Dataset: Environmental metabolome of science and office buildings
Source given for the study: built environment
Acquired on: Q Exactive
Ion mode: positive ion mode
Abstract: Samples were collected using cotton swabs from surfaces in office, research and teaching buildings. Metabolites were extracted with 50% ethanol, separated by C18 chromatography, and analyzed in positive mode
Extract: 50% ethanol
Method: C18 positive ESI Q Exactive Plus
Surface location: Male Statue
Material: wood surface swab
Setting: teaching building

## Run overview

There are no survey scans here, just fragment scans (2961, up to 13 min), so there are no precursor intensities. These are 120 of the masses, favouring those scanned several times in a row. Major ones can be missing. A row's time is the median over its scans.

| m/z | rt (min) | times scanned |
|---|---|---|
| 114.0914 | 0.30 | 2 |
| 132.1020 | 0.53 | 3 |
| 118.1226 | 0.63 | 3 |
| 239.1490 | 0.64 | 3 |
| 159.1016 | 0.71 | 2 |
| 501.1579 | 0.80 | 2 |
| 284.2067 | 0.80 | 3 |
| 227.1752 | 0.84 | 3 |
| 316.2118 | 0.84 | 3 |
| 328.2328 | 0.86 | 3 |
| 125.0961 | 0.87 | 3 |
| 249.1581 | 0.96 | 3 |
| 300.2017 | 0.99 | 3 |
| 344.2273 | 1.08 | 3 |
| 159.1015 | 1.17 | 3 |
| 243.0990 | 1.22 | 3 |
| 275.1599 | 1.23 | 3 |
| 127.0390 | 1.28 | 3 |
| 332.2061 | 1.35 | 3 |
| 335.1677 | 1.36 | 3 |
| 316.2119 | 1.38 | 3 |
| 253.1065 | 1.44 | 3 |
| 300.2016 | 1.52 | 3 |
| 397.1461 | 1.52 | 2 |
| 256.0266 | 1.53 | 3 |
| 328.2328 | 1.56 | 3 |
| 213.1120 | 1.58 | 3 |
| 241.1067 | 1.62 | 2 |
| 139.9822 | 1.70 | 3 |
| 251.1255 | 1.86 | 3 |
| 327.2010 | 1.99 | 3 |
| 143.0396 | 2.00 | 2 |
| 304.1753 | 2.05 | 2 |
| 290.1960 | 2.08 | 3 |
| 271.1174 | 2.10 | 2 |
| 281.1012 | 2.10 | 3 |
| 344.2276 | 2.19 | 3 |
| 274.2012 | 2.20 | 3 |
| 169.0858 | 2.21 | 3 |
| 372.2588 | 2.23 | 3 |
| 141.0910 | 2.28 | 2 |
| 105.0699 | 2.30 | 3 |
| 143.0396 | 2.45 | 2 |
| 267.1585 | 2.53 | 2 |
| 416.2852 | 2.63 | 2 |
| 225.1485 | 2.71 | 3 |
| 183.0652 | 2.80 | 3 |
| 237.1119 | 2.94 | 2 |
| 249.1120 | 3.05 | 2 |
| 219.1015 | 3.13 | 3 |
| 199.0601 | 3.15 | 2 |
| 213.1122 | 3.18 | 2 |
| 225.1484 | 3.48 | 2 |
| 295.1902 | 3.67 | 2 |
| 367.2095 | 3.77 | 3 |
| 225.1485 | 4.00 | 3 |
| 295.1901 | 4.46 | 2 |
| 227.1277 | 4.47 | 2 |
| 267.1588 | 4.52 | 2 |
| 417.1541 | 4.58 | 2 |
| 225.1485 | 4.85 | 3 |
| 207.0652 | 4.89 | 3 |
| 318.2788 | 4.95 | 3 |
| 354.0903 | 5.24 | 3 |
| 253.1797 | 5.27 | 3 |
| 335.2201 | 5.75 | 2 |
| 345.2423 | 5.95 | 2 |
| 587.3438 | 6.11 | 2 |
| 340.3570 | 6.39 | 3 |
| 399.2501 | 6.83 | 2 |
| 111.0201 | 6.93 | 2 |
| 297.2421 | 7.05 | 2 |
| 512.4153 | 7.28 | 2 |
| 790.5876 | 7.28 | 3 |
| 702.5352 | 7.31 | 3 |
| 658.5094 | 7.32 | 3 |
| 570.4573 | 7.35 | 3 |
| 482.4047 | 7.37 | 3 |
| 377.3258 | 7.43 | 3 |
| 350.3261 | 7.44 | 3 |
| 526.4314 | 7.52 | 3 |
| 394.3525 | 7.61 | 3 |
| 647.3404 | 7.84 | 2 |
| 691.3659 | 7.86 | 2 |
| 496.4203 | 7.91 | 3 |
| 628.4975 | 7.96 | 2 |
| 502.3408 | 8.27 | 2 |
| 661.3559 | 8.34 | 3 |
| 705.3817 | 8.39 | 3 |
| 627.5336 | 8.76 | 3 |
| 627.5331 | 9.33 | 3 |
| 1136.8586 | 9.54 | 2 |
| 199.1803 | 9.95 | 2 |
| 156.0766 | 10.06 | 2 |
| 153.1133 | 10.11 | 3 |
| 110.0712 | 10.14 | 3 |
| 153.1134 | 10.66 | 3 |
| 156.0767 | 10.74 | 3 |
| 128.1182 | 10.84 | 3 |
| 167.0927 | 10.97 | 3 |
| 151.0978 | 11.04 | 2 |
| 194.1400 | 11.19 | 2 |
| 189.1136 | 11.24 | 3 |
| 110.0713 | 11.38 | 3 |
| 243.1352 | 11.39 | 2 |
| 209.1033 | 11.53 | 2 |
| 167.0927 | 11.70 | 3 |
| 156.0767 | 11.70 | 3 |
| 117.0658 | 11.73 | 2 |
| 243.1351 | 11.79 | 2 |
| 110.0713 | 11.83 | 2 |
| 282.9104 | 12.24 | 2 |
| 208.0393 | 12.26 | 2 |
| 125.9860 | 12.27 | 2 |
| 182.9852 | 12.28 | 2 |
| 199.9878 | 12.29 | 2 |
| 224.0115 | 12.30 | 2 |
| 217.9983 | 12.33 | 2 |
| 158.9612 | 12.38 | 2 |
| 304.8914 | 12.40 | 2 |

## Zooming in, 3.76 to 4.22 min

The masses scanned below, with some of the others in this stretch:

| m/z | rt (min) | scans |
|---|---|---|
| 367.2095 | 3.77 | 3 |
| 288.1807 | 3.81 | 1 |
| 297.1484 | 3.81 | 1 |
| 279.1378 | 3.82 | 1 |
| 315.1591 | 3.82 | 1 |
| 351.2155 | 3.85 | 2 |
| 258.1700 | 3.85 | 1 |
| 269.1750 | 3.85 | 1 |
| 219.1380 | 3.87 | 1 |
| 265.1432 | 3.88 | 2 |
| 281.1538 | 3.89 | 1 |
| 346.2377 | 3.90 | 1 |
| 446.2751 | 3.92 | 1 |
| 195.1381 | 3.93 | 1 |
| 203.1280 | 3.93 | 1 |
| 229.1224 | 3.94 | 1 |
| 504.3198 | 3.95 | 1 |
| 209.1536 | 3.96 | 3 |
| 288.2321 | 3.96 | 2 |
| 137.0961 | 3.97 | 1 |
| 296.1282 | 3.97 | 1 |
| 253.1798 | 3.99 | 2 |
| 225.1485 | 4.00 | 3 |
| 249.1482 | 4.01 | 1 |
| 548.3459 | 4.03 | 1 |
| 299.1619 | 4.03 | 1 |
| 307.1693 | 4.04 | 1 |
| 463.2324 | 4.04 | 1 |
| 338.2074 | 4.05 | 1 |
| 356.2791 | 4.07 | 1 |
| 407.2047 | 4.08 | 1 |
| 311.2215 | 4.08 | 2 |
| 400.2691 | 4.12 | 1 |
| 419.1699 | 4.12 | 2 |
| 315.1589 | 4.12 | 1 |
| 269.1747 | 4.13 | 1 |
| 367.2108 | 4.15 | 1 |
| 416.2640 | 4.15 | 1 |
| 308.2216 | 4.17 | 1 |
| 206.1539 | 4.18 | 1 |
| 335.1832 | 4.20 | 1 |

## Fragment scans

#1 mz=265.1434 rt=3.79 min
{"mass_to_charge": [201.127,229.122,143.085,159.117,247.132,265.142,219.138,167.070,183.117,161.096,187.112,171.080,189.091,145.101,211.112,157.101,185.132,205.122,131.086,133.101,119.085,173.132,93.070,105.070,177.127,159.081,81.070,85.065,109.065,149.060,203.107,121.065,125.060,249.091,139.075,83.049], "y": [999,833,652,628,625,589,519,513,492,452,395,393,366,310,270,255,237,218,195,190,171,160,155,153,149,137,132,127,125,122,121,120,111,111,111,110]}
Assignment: Composition C15H21O4+; not identified further.
Peaks:
- 265.142: precursor
- 247.132: C15H19O3+ (loss of H2O)
- 229.122: C15H17O2+ (loss of 2 H2O)
- 219.138: C14H19O2+ (loss of CH2O2)
- 211.112: C15H15O+ (loss of 3 H2O)
- 205.122: C13H17O2+ (loss of C2H4O2)
- 203.107: C13H15O2+ (loss of C2H6O2)
- 201.127: C14H17O+ (loss of CH2O2 + H2O)
- 189.091: C12H13O2+ (loss of C3H8O2)
- 187.112: C13H15O+ (loss of C2H6O3)
- 185.132: C14H17+ (loss of CH4O4)
- 183.117: C14H15+
- 177.127: C12H17O+ (loss of C3H4O3)
- 173.132: C13H17+ (loss of C2H4O4)
- 171.080: C12H11O+
- 167.070: C9H11O3+ (loss of C6H10O)
- 161.096: C11H13O+ (loss of C4H8O3)
- 159.117: C12H15+ (loss of C3H6O4)
- 159.081: C11H11O+ (loss of C4H10O3)
- 157.101: C12H13+ (loss of C3H8O4)
- 149.060: C9H9O2+ (loss of C6H12O2)
- 145.101: C11H13+ (loss of C4H8O4)
- 143.085: C11H11+ (loss of C4H10O4)
- 139.075: C8H11O2+ (loss of C7H10O2)
- 133.101: C10H13+ (loss of C5H8O4)
- 131.086: C10H11+ (loss of C5H10O4)
- 125.060: C7H9O2+ (loss of C8H12O2)
- 121.065: C8H9O+ (loss of C7H12O3)
- 119.085: C9H11+ (loss of C6H10O4)
- 109.065: C7H9O+ (loss of C8H12O3)
- 105.070: C8H9+ (loss of C7H12O4)
- 93.070: C7H9+ (loss of C8H12O4)
- 85.065: C5H9O+ (loss of C10H12O3)
- 83.049: C5H7O+ (loss of C10H14O3)
- 81.070: C6H9+ (loss of C9H12O4)

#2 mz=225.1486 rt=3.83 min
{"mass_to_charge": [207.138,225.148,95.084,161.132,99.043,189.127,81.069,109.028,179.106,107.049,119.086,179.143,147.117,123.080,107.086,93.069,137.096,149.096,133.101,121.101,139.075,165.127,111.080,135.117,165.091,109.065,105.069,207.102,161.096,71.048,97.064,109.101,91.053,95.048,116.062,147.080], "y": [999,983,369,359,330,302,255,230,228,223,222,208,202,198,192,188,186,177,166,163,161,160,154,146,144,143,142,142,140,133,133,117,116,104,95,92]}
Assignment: Composition C13H21O3+; not identified further.
Peaks:
- 225.148: precursor
- 207.138: C13H19O2+ (loss of H2O)
- 189.127: C13H17O+ (loss of 2 H2O)
- 179.143: C12H19O+ (loss of CH2O2)
- 179.106: C11H15O2+ (loss of C2H6O)
- 165.127: C11H17O+ (loss of C2H4O2)
- 165.091: C10H13O2+ (loss of C3H8O)
- 161.132: C12H17+ (loss of CH2O2 + H2O)
- 161.096: C11H13O+
- 149.096: C10H13O+ (loss of C3H8O2)
- 147.117: C11H15+ (loss of C2H6O3)
- 147.080: C10H11O+
- 139.075: C8H11O2+ (loss of C5H10O)
- 137.096: C9H13O+ (loss of C4H8O2)
- 135.117: C10H15+ (loss of C3H6O3)
- 133.101: C10H13+ (loss of C3H8O3)
- 123.080: C8H11O+ (loss of C5H10O2)
- 121.101: C9H13+ (loss of C4H8O3)
- 119.086: C9H11+ (loss of C4H10O3)
- 111.080: C7H11O+ (loss of C6H10O2)
- 109.101: C8H13+ (loss of C5H8O3)
- 109.065: C7H9O+ (loss of C6H12O2)
- 109.028: C6H5O2+ (loss of C7H16O)
- 107.086: C8H11+ (loss of C5H10O3)
- 107.049: C7H7O+ (loss of C6H14O2)

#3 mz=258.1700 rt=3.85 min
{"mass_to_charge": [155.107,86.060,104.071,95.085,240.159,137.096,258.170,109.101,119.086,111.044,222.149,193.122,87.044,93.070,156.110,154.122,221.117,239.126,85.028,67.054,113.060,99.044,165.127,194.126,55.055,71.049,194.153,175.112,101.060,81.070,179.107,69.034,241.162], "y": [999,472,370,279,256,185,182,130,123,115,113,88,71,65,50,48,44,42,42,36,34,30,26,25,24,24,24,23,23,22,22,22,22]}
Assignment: C13H24NO4+; most likely C13H23NO4 as [M+H]+. No structure assigned.
Peaks:
- 258.170: precursor
- 240.159: C13H22NO3+ (loss of H2O)
- 222.149: C13H20NO2+ (loss of 2 H2O)
- 193.122: C12H17O2+
- 155.107: C9H15O2+ (loss of C4H9NO2)
- 154.122: C9H16NO+ (loss of C4H8O3)
- 137.096: C9H13O+ (loss of C4H11NO3)
- 119.086: C9H11+
- 111.044: C6H7O2+ (loss of C7H17NO2)
- 109.101: C8H13+ (loss of C5H11NO4)
- 104.071: C4H10NO2+ (loss of C9H14O2)
- 95.085: C7H11+ (loss of C6H13NO4)
- 93.070: C7H9+ (loss of C6H15NO4)
- 87.044: C4H7O2+ (loss of C9H17NO2)
- 86.060: C4H8NO+ (loss of C9H16O3)
- 85.028: C4H5O2+ (loss of C9H19NO2)

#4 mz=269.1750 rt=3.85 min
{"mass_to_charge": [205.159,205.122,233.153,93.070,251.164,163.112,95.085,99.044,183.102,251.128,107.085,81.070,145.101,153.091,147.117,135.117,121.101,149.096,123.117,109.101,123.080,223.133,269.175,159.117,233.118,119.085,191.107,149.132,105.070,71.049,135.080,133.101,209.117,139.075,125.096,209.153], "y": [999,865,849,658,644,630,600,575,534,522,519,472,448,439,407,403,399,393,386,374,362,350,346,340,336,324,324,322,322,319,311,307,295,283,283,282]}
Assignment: Composition C15H25O4+; not identified further.
Peaks:
- 269.175: precursor
- 251.164: C15H23O3+ (loss of H2O)
- 233.153: C15H21O2+ (loss of 2 H2O)
- 223.133: C13H19O3+ (loss of C2H6O)
- 209.153: C13H21O2+ (loss of C2H4O2)
- 209.117: C12H17O3+ (loss of C3H8O)
- 205.159: C14H21O+ (loss of CH2O2 + H2O)
- 205.122: C13H17O2+
- 191.107: C12H15O2+
- 183.102: C10H15O3+ (loss of C5H10O)
- 163.112: C11H15O+ (loss of C4H10O3)
- 159.117: C12H15+
- 153.091: C9H13O2+ (loss of C6H12O2)
- 149.132: C11H17+ (loss of C4H8O4)
- 149.096: C10H13O+ (loss of C5H12O3)
- 147.117: C11H15+ (loss of C4H10O4)
- 145.101: C11H13+
- 139.075: C8H11O2+ (loss of C7H14O2)
- 135.117: C10H15+ (loss of C5H10O4)
- 135.080: C9H11O+ (loss of C6H14O3)
- 133.101: C10H13+ (loss of C5H12O4)
- 125.096: C8H13O+ (loss of C7H12O3)
- 123.117: C9H15+ (loss of C6H10O4)
- 123.080: C8H11O+ (loss of C7H14O3)
- 121.101: C9H13+ (loss of C6H12O4)
- 119.085: C9H11+ (loss of C6H14O4)
- 109.101: C8H13+ (loss of C7H12O4)
- 107.085: C8H11+ (loss of C7H14O4)
- 105.070: C8H9+ (loss of C7H16O4)
- 99.044: C5H7O2+ (loss of C10H18O2)
- 95.085: C7H11+ (loss of C8H14O4)
- 93.070: C7H9+ (loss of C8H16O4)
- 81.070: C6H9+ (loss of C9H16O4)
- 71.049: C4H7O+ (loss of C11H18O3)

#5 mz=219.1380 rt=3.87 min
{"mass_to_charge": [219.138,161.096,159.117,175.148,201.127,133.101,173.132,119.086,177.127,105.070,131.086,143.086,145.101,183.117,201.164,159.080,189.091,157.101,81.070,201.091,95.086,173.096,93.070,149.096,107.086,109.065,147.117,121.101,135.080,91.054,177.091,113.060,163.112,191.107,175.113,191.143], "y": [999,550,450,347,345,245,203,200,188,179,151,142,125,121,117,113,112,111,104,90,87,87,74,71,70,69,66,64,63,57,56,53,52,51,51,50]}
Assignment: Composition C14H19O2+; not identified further.
Peaks:
- 219.138: precursor
- 201.127: C14H17O+ (loss of H2O)
- 191.143: C13H19O+ (loss of CO)
- 191.107: C12H15O2+ (loss of C2H4)
- 189.091: C12H13O2+ (loss of C2H6)
- 183.117: C14H15+ (loss of 2 H2O)
- 177.127: C12H17O+ (loss of C2H2O)
- 177.091: C11H13O2+ (loss of C3H6)
- 175.148: C13H19+ (loss of CO2)
- 175.113: C12H15O+ (loss of C2H4O)
- 173.132: C13H17+ (loss of CH2O2)
- 173.096: C12H13O+ (loss of C2H6O)
- 163.112: C11H15O+ (loss of C3H4O)
- 161.096: C11H13O+ (loss of C3H6O)
- 159.117: C12H15+ (loss of C2H4O2)
- 159.080: C11H11O+ (loss of C3H8O)
- 157.101: C12H13+ (loss of C2H6O2)
- 149.096: C10H13O+ (loss of C4H6O)
- 147.117: C11H15+ (loss of C3H4O2)
- 145.101: C11H13+ (loss of C3H6O2)
- 143.086: C11H11+ (loss of C3H8O2)
- 135.080: C9H11O+ (loss of C5H8O)
- 133.101: C10H13+ (loss of C4H6O2)
- 131.086: C10H11+ (loss of C4H8O2)
- 121.101: C9H13+ (loss of C5H6O2)
- 119.086: C9H11+ (loss of C5H8O2)
- 113.060: C6H9O2+ (loss of C8H10)
- 109.065: C7H9O+ (loss of C7H10O)
- 107.086: C8H11+ (loss of C6H8O2)
- 105.070: C8H9+ (loss of C6H10O2)
- 95.086: C7H11+ (loss of C7H8O2)
- 93.070: C7H9+ (loss of C7H10O2)
- 91.054: C7H7+ (loss of C7H12O2)
- 81.070: C6H9+ (loss of C8H10O2)

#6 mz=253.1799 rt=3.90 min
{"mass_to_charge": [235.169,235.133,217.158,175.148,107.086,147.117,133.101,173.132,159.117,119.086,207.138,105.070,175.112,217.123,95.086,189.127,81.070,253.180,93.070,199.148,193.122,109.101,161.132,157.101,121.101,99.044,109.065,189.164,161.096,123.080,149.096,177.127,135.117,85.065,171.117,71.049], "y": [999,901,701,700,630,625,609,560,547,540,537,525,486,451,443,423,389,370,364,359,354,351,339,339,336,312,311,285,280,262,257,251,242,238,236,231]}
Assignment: C15H25O3+; most likely C15H24O3 as [M+H]+. No structure assigned.
Peaks:
- 253.180: precursor
- 235.169: C15H23O2+ (loss of H2O)
- 217.158: C15H21O+ (loss of 2 H2O)
- 207.138: C13H19O2+ (loss of C2H6O)
- 199.148: C15H19+ (loss of 3 H2O)
- 193.122: C12H17O2+ (loss of C3H8O)
- 189.164: C14H21+ (loss of CH2O2 + H2O)
- 189.127: C13H17O+
- 177.127: C12H17O+ (loss of C3H8O2)
- 175.148: C13H19+ (loss of C2H6O3)
- 175.112: C12H15O+
- 173.132: C13H17+
- 171.117: C13H15+
- 161.132: C12H17+ (loss of C3H8O3)
- 159.117: C12H15+
- 157.101: C12H13+
- 149.096: C10H13O+ (loss of C5H12O2)
- 147.117: C11H15+ (loss of C4H10O3)
- 135.117: C10H15+ (loss of C5H10O3)
- 133.101: C10H13+ (loss of C5H12O3)
- 123.080: C8H11O+ (loss of C7H14O2)
- 121.101: C9H13+ (loss of C6H12O3)
- 119.086: C9H11+ (loss of C6H14O3)
- 109.101: C8H13+ (loss of C7H12O3)
- 109.065: C7H9O+ (loss of C8H16O2)
- 107.086: C8H11+ (loss of C7H14O3)
- 105.070: C8H9+ (loss of C7H16O3)
- 99.044: C5H7O2+ (loss of C10H18O)
- 95.086: C7H11+ (loss of C8H14O3)
- 93.070: C7H9+ (loss of C8H16O3)
- 85.065: C5H9O+ (loss of C10H16O2)
- 81.070: C6H9+ (loss of C9H16O3)
- 71.049: C4H7O+ (loss of C11H18O2)

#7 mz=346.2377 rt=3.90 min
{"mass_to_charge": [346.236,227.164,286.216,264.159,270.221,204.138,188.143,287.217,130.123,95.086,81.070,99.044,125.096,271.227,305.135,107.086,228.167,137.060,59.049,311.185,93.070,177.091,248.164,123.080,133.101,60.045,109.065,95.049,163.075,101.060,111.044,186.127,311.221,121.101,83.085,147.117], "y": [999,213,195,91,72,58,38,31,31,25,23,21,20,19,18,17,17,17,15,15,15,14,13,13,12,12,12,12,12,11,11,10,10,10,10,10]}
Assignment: C21H32NO3+; most likely C21H31NO3 as [M+H]+. No structure assigned.
Peaks:
- 346.236: precursor
- 286.216: C19H28NO+ (loss of C2H4O2)
- 270.221: C19H28N+ (loss of C2H4O3)
- 264.159: C15H22NO3+ (loss of C6H10)
- 248.164: C15H22NO2+ (loss of C6H10O)
- 227.164: C13H23O3+ (loss of C8H9N)
- 204.138: C13H18NO+ (loss of C8H14O2)
- 188.143: C13H18N+ (loss of C8H14O3)
- 186.127: C13H16N+ (loss of C8H16O3)
- 177.091: C11H13O2+ (loss of C10H19NO)
- 163.075: C10H11O2+ (loss of C11H21NO)
- 147.117: C11H15+ (loss of C10H17NO3)
- 137.060: C8H9O2+
- 133.101: C10H13+
- 130.123: C7H16NO+
- 125.096: C8H13O+
- 123.080: C8H11O+
- 121.101: C9H13+
- 111.044: C6H7O2+
- 109.065: C7H9O+
- 107.086: C8H11+
- 101.060: C5H9O2+
- 99.044: C5H7O2+
- 95.086: C7H11+
- 95.049: C6H7O+
- 93.070: C7H9+
- 83.085: C6H11+
- 81.070: C6H9+
- 60.045: C2H6NO+
- 59.049: C3H7O+

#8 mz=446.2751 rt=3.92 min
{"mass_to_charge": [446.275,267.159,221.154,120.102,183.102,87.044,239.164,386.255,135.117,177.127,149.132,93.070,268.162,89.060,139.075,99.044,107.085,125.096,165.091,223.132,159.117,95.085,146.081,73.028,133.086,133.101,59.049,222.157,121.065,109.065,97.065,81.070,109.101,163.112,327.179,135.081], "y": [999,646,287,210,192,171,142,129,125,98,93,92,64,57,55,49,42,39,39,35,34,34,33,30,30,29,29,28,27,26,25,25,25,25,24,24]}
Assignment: Losses from the precursor: C2H4O2 to 386.255. Formula candidates: C22H40NO8+, score 0.73. Assuming C22H40NO8+: assigned product ions: 267.159 C15H23O4+, 239.164 C14H23O3+, 223.132 C13H19O3+, 221.154 C14H21O2+, 183.102 C10H15O3+, 177.127 C12H17O+, 165.091 C10H13O2+, 159.117 C12H15+, 149.132 C11H17+, 139.075 C8H11O2+, 135.117 C10H15+, 133.101 C10H13+, 133.086 C6H13O3+, 125.096 C8H13O+, 121.065 C8H9O+, 109.065 C7H9O+, 107.085 C8H11+, 99.044 C5H7O2+, 95.085 C7H11+, 93.070 C7H9+, 89.060 C4H9O2+, 87.044 C4H7O2+, 73.028 C3H5O2+, 59.049 C3H7O+.

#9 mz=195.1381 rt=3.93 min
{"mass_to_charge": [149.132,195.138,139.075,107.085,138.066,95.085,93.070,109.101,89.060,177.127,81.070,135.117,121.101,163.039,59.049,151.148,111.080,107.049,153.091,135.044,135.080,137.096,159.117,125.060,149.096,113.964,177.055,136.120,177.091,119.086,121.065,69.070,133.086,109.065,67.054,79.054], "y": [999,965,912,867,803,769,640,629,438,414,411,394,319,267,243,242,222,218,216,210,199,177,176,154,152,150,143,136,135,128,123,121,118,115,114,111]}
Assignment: Composition C12H19O2+; not identified further. A better scan would help confirm this.
Peaks:
- 195.138: precursor
- 177.127: C12H17O+ (loss of H2O)
- 159.117: C12H15+ (loss of 2 H2O)
- 153.091: C9H13O2+ (loss of C3H6)
- 151.148: C11H19+ (loss of CO2)
- 149.132: C11H17+ (loss of CH2O2)
- 149.096: C10H13O+ (loss of C2H6O)
- 139.075: C8H11O2+ (loss of C4H8)
- 137.096: C9H13O+ (loss of C3H6O)
- 135.117: C10H15+ (loss of C2H4O2)
- 135.080: C9H11O+ (loss of C3H8O)
- 125.060: C7H9O2+ (loss of C5H10)
- 121.101: C9H13+ (loss of C3H6O2)
- 121.065: C8H9O+ (loss of C4H10O)
- 119.086: C9H11+ (loss of C3H8O2)
- 111.080: C7H11O+ (loss of C5H8O)
- 109.101: C8H13+ (loss of C4H6O2)
- 109.065: C7H9O+ (loss of C5H10O)
- 107.085: C8H11+ (loss of C4H8O2)
- 107.049: C7H7O+ (loss of C5H12O)
- 95.085: C7H11+ (loss of C5H8O2)
- 93.070: C7H9+ (loss of C5H10O2)
- 81.070: C6H9+ (loss of C6H10O2)
- 79.054: C6H7+ (loss of C6H12O2)
- 69.070: C5H9+ (loss of C7H10O2)
- 67.054: C5H7+ (loss of C7H12O2)
- 59.049: C3H7O+ (loss of C9H12O)

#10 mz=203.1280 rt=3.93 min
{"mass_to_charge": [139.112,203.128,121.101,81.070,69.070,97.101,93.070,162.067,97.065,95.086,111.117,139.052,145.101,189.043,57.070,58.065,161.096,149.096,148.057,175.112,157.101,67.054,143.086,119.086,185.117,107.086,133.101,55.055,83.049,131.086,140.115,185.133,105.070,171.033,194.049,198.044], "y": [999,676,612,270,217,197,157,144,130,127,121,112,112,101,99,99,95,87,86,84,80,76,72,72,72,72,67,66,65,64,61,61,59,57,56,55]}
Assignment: C10H19O4+; most likely C10H18O4 as [M+H]+. No structure assigned.
Possible structures for C10H18O4 [M+H]+ (probability):
- Sebacic acid, O=C(O)CCCCCCCCC(=O)O 0.49
- other 0.51
Peaks:
- 203.128: precursor
- 185.117: C10H17O3+ (loss of H2O)
- 149.096: C10H13O+ (loss of 3 H2O)
- 139.112: C9H15O+ (loss of CH2O2 + H2O)
- 131.086: C10H11+
- 121.101: C9H13+
- 119.086: C9H11+
- 111.117: C8H15+ (loss of C2H4O4)
- 107.086: C8H11+
- 105.070: C8H9+
- 97.101: C7H13+ (loss of C3H6O4)
- 97.065: C6H9O+ (loss of C4H10O3)
- 95.086: C7H11+ (loss of C3H8O4)
- 93.070: C7H9+
- 83.049: C5H7O+ (loss of C5H12O3)
- 81.070: C6H9+ (loss of C4H10O4)
- 69.070: C5H9+ (loss of C5H10O4)
- 67.054: C5H7+ (loss of C5H12O4)
- 57.070: C4H9+ (loss of C6H10O4)
- 55.055: C4H7+ (loss of C6H12O4)

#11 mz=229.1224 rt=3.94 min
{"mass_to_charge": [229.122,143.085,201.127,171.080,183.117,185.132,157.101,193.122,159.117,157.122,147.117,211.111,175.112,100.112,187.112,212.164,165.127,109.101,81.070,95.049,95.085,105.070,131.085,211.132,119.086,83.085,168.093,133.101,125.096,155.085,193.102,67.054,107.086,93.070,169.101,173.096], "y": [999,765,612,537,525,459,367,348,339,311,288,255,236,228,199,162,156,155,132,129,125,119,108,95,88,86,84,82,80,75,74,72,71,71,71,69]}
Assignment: Composition C15H17O2+; not identified further.
Peaks:
- 229.122: precursor
- 211.111: C15H15O+ (loss of H2O)
- 201.127: C14H17O+ (loss of CO)
- 193.102: C15H13+ (loss of 2 H2O)
- 187.112: C13H15O+ (loss of C2H2O)
- 185.132: C14H17+ (loss of CO2)
- 183.117: C14H15+ (loss of CH2O2)
- 175.112: C12H15O+ (loss of C3H2O)
- 173.096: C12H13O+ (loss of C3H4O)
- 171.080: C12H11O+ (loss of C3H6O)
- 169.101: C13H13+ (loss of C2H4O2)
- 168.093: C13H12+•
- 159.117: C12H15+ (loss of C3H2O2)
- 157.101: C12H13+ (loss of C3H4O2)
- 155.085: C12H11+ (loss of C3H6O2)
- 147.117: C11H15+ (loss of C4H2O2)
- 143.085: C11H11+ (loss of C4H6O2)
- 133.101: C10H13+ (loss of C5H4O2)
- 131.085: C10H11+ (loss of C5H6O2)
- 125.096: C8H13O+ (loss of C7H4O)
- 119.086: C9H11+ (loss of C6H6O2)
- 109.101: C8H13+ (loss of C7H4O2)
- 107.086: C8H11+ (loss of C7H6O2)
- 105.070: C8H9+ (loss of C7H8O2)
- 95.085: C7H11+ (loss of C8H6O2)
- 95.049: C6H7O+ (loss of C9H10O)
- 93.070: C7H9+ (loss of C8H8O2)
- 83.085: C6H11+ (loss of C9H6O2)
- 81.070: C6H9+ (loss of C9H8O2)
- 67.054: C5H7+ (loss of C10H10O2)

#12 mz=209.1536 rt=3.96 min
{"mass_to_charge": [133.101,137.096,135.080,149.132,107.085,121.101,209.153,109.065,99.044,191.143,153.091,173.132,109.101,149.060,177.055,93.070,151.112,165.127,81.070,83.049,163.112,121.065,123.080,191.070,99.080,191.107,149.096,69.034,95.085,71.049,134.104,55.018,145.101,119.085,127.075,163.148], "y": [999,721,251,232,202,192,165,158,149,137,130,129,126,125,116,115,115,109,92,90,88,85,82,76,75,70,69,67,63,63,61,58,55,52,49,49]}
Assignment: Composition C13H21O2+; not identified further.
Peaks:
- 209.153: precursor
- 191.143: C13H19O+ (loss of H2O)
- 173.132: C13H17+ (loss of 2 H2O)
- 165.127: C11H17O+ (loss of C2H4O)
- 163.148: C12H19+ (loss of CH2O2)
- 163.112: C11H15O+ (loss of C2H6O)
- 153.091: C9H13O2+ (loss of C4H8)
- 151.112: C10H15O+ (loss of C3H6O)
- 149.132: C11H17+ (loss of C2H4O2)
- 149.096: C10H13O+ (loss of C3H8O)
- 145.101: C11H13+
- 137.096: C9H13O+ (loss of C4H8O)
- 135.080: C9H11O+ (loss of C4H10O)
- 133.101: C10H13+ (loss of C3H8O2)
- 127.075: C7H11O2+ (loss of C6H10)
- 123.080: C8H11O+ (loss of C5H10O)
- 121.101: C9H13+ (loss of C4H8O2)
- 121.065: C8H9O+ (loss of C5H12O)
- 119.085: C9H11+ (loss of C4H10O2)
- 109.101: C8H13+ (loss of C5H8O2)
- 109.065: C7H9O+ (loss of C6H12O)
- 107.085: C8H11+ (loss of C5H10O2)
- 99.080: C6H11O+ (loss of C7H10O)
- 99.044: C5H7O2+ (loss of C8H14)
- 95.085: C7H11+ (loss of C6H10O2)
- 93.070: C7H9+ (loss of C6H12O2)
- 83.049: C5H7O+ (loss of C8H14O)
- 81.070: C6H9+ (loss of C7H12O2)
- 71.049: C4H7O+ (loss of C9H14O)
- 69.034: C4H5O+ (loss of C9H16O)
- 55.018: C3H3O+ (loss of C10H18O)

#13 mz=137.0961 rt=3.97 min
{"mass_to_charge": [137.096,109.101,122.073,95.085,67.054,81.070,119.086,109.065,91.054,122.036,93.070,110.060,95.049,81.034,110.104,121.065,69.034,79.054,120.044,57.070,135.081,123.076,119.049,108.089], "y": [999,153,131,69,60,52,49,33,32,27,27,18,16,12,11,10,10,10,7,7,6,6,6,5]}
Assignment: Composition C9H13O+; not identified further.
Peaks:
- 137.096: precursor
- 122.073: C8H10O+•
- 121.065: C8H9O+ (loss of CH4)
- 119.086: C9H11+ (loss of H2O)
- 109.101: C8H13+ (loss of CO)
- 109.065: C7H9O+ (loss of C2H4)
- 95.085: C7H11+ (loss of C2H2O)
- 95.049: C6H7O+ (loss of C3H6)
- 93.070: C7H9+ (loss of C2H4O)
- 91.054: C7H7+ (loss of C2H6O)
- 81.070: C6H9+ (loss of C3H4O)
- 81.034: C5H5O+ (loss of C4H8)
- 79.054: C6H7+ (loss of C3H6O)
- 69.034: C4H5O+ (loss of C5H8)
- 67.054: C5H7+ (loss of C4H6O)
- 57.070: C4H9+ (loss of C5H4O)

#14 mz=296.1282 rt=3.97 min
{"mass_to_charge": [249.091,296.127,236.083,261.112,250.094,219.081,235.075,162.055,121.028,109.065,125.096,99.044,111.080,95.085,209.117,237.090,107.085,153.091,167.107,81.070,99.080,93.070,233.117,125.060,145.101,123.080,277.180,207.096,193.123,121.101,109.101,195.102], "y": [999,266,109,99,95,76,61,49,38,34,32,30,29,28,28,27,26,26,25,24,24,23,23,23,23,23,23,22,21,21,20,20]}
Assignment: Composition C18H18NO3+; not identified further.
Peaks:
- 296.127: precursor
- 249.091: C17H13O2+ (loss of CH5NO)
- 236.083: C16H12O2+•
- 235.075: C16H11O2+ (loss of C2H7NO)
- 219.081: C16H11O+ (loss of C2H7NO2)
- 162.055: C9H8NO2+ (loss of C9H10O)

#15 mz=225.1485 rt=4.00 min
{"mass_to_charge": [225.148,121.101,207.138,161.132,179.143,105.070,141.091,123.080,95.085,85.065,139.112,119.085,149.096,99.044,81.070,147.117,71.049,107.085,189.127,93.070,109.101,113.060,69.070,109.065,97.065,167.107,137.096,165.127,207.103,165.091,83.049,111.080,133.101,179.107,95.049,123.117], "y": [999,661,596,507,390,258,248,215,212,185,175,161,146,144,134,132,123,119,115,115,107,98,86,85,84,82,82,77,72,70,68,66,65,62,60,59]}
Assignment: C13H21O3+; most likely C13H20O3 as [M+H]+. No structure assigned.
Peaks:
- 225.148: precursor
- 207.138: C13H19O2+ (loss of H2O)
- 189.127: C13H17O+ (loss of 2 H2O)
- 179.143: C12H19O+ (loss of CH2O2)
- 179.107: C11H15O2+ (loss of C2H6O)
- 167.107: C10H15O2+ (loss of C3H6O)
- 165.127: C11H17O+ (loss of C2H4O2)
- 165.091: C10H13O2+ (loss of C3H8O)
- 161.132: C12H17+ (loss of CH2O2 + H2O)
- 149.096: C10H13O+ (loss of C3H8O2)
- 147.117: C11H15+ (loss of C2H6O3)
- 141.091: C8H13O2+ (loss of C5H8O)
- 139.112: C9H15O+ (loss of C4H6O2)
- 137.096: C9H13O+ (loss of C4H8O2)
- 133.101: C10H13+ (loss of C3H8O3)
- 123.117: C9H15+ (loss of C4H6O3)
- 123.080: C8H11O+ (loss of C5H10O2)
- 121.101: C9H13+ (loss of C4H8O3)
- 119.085: C9H11+ (loss of C4H10O3)
- 113.060: C6H9O2+ (loss of C7H12O)
- 111.080: C7H11O+ (loss of C6H10O2)
- 109.101: C8H13+ (loss of C5H8O3)
- 109.065: C7H9O+ (loss of C6H12O2)
- 107.085: C8H11+ (loss of C5H10O3)
- 105.070: C8H9+ (loss of C5H12O3)
- 99.044: C5H7O2+ (loss of C8H14O)
- 97.065: C6H9O+ (loss of C7H12O2)
- 95.085: C7H11+ (loss of C6H10O3)
- 95.049: C6H7O+ (loss of C7H14O2)
- 93.070: C7H9+ (loss of C6H12O3)
- 85.065: C5H9O+ (loss of C8H12O2)
- 83.049: C5H7O+ (loss of C8H14O2)
- 81.070: C6H9+ (loss of C7H12O3)
- 71.049: C4H7O+ (loss of C9H14O2)
- 69.070: C5H9+ (loss of C8H12O3)

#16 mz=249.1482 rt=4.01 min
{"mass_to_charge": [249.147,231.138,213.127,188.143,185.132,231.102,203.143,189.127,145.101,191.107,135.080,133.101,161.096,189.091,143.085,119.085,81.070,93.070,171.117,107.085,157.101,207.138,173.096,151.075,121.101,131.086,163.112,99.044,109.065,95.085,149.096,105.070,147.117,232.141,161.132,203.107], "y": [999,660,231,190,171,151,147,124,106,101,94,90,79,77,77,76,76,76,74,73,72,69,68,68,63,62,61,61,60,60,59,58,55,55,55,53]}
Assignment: Composition C15H21O3+; not identified further.
Peaks:
- 249.147: precursor
- 231.138: C15H19O2+ (loss of H2O)
- 213.127: C15H17O+ (loss of 2 H2O)
- 207.138: C13H19O2+ (loss of C2H2O)
- 203.143: C14H19O+ (loss of CH2O2)
- 203.107: C13H15O2+ (loss of C2H6O)
- 191.107: C12H15O2+ (loss of C3H6O)
- 189.127: C13H17O+ (loss of C2H4O2)
- 189.091: C12H13O2+ (loss of C3H8O)
- 185.132: C14H17+ (loss of CH2O2 + H2O)
- 173.096: C12H13O+ (loss of C3H8O2)
- 171.117: C13H15+ (loss of C2H6O3)
- 163.112: C11H15O+ (loss of C4H6O2)
- 161.132: C12H17+ (loss of C3H4O3)
- 161.096: C11H13O+ (loss of C4H8O2)
- 157.101: C12H13+ (loss of C3H8O3)
- 151.075: C9H11O2+ (loss of C6H10O)
- 149.096: C10H13O+ (loss of C5H8O2)
- 147.117: C11H15+ (loss of C4H6O3)
- 145.101: C11H13+ (loss of C4H8O3)
- 143.085: C11H11+ (loss of C4H10O3)
- 135.080: C9H11O+ (loss of C6H10O2)
- 133.101: C10H13+ (loss of C5H8O3)
- 131.086: C10H11+ (loss of C5H10O3)
- 121.101: C9H13+ (loss of C6H8O3)
- 119.085: C9H11+ (loss of C6H10O3)
- 109.065: C7H9O+ (loss of C8H12O2)
- 107.085: C8H11+ (loss of C7H10O3)
- 105.070: C8H9+ (loss of C7H12O3)
- 99.044: C5H7O2+ (loss of C10H14O)
- 95.085: C7H11+ (loss of C8H10O3)
- 93.070: C7H9+ (loss of C8H12O3)
- 81.070: C6H9+ (loss of C9H12O3)

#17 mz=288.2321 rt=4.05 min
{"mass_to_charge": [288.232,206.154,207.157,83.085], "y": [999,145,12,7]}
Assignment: C19H30NO+; most likely C19H29NO as [M+H]+. No structure assigned.
Possible structures for C19H29NO [M+H]+ (probability):
- 3-[(3R,4R)-1-cyclohexyl-3,4-dimethylpiperidin-4-yl]phenol, CC1CN(C2CCCCC2)CCC1(C)c1cccc(O)c1 0.22
- other 0.78
Peaks:
- 288.232: precursor
- 206.154: C13H20NO+ (loss of C6H10)
- 83.085: C6H11+

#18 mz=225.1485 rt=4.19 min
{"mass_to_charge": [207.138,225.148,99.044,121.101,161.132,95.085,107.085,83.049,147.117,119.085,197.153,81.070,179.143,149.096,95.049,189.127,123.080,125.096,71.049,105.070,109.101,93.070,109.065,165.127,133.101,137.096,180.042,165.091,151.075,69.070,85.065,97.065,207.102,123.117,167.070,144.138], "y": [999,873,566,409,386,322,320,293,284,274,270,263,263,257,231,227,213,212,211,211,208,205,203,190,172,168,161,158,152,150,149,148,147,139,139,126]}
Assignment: C13H21O3+; most likely C13H20O3 as [M+H]+. No structure assigned.
Peaks:
- 225.148: precursor
- 207.138: C13H19O2+ (loss of H2O)
- 197.153: C12H21O2+ (loss of CO)
- 189.127: C13H17O+ (loss of 2 H2O)
- 179.143: C12H19O+ (loss of CH2O2)
- 167.070: C9H11O3+ (loss of C4H10)
- 165.127: C11H17O+ (loss of C2H4O2)
- 165.091: C10H13O2+ (loss of C3H8O)
- 161.132: C12H17+ (loss of CH2O2 + H2O)
- 151.075: C9H11O2+ (loss of C4H10O)
- 149.096: C10H13O+ (loss of C3H8O2)
- 147.117: C11H15+ (loss of C2H6O3)
- 137.096: C9H13O+ (loss of C4H8O2)
- 133.101: C10H13+ (loss of C3H8O3)
- 125.096: C8H13O+ (loss of C5H8O2)
- 123.117: C9H15+ (loss of C4H6O3)
- 123.080: C8H11O+ (loss of C5H10O2)
- 121.101: C9H13+ (loss of C4H8O3)
- 119.085: C9H11+ (loss of C4H10O3)
- 109.101: C8H13+ (loss of C5H8O3)
- 109.065: C7H9O+ (loss of C6H12O2)
- 107.085: C8H11+ (loss of C5H10O3)
- 105.070: C8H9+ (loss of C5H12O3)
- 99.044: C5H7O2+ (loss of C8H14O)
- 97.065: C6H9O+ (loss of C7H12O2)
- 95.085: C7H11+ (loss of C6H10O3)
- 95.049: C6H7O+ (loss of C7H14O2)
- 93.070: C7H9+ (loss of C6H12O3)
- 85.065: C5H9O+ (loss of C8H12O2)
- 83.049: C5H7O+ (loss of C8H14O2)
- 81.070: C6H9+ (loss of C7H12O3)
- 71.049: C4H7O+ (loss of C9H14O2)
- 69.070: C5H9+ (loss of C8H12O3)

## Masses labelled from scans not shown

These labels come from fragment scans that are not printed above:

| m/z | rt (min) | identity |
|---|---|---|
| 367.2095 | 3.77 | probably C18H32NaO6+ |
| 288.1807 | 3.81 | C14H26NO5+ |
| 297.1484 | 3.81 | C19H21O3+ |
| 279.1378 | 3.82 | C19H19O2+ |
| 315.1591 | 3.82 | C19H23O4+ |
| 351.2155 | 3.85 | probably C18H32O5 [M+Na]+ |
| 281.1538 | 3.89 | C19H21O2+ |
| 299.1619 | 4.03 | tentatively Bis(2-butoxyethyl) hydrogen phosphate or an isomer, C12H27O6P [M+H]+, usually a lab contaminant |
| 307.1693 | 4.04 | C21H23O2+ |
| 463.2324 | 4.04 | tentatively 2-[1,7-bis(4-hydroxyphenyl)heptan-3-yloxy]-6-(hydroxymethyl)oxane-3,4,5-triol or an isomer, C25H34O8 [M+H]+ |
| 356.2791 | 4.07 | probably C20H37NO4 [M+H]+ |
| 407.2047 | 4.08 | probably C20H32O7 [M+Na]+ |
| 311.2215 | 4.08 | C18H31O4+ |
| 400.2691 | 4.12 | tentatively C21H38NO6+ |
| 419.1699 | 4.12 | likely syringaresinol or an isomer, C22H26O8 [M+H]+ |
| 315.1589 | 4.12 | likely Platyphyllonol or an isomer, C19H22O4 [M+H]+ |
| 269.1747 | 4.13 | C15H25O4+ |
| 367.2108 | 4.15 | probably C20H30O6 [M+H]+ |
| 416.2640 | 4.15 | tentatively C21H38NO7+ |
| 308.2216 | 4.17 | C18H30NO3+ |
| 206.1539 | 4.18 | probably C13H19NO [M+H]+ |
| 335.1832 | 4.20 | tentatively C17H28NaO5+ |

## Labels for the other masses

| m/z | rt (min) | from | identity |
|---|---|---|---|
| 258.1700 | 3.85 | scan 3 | probably C13H23NO4 [M+H]+ |
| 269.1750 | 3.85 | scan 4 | C15H25O4+ |
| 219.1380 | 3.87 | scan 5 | C14H19O2+ |
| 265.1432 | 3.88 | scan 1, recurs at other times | C15H21O4+ (perhaps background, or a peak's tail) |
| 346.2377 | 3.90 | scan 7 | probably C21H31NO3 [M+H]+ |
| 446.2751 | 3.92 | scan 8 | unknown |
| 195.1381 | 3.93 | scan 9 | probably C12H19O2+ |
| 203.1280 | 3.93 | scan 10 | probably C10H18O4 [M+H]+ |
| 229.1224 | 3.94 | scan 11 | C15H17O2+ |
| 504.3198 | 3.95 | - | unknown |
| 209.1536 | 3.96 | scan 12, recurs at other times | C13H21O2+ (perhaps background, or a peak's tail) |
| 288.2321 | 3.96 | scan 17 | probably C19H29NO [M+H]+ |
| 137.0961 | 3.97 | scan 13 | C9H13O+ |
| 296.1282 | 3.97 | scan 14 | C18H18NO3+ |
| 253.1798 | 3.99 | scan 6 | probably C15H24O3 [M+H]+ |
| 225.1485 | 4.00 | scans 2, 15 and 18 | probably C13H20O3 [M+H]+ |
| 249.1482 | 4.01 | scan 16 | C15H21O3+ |
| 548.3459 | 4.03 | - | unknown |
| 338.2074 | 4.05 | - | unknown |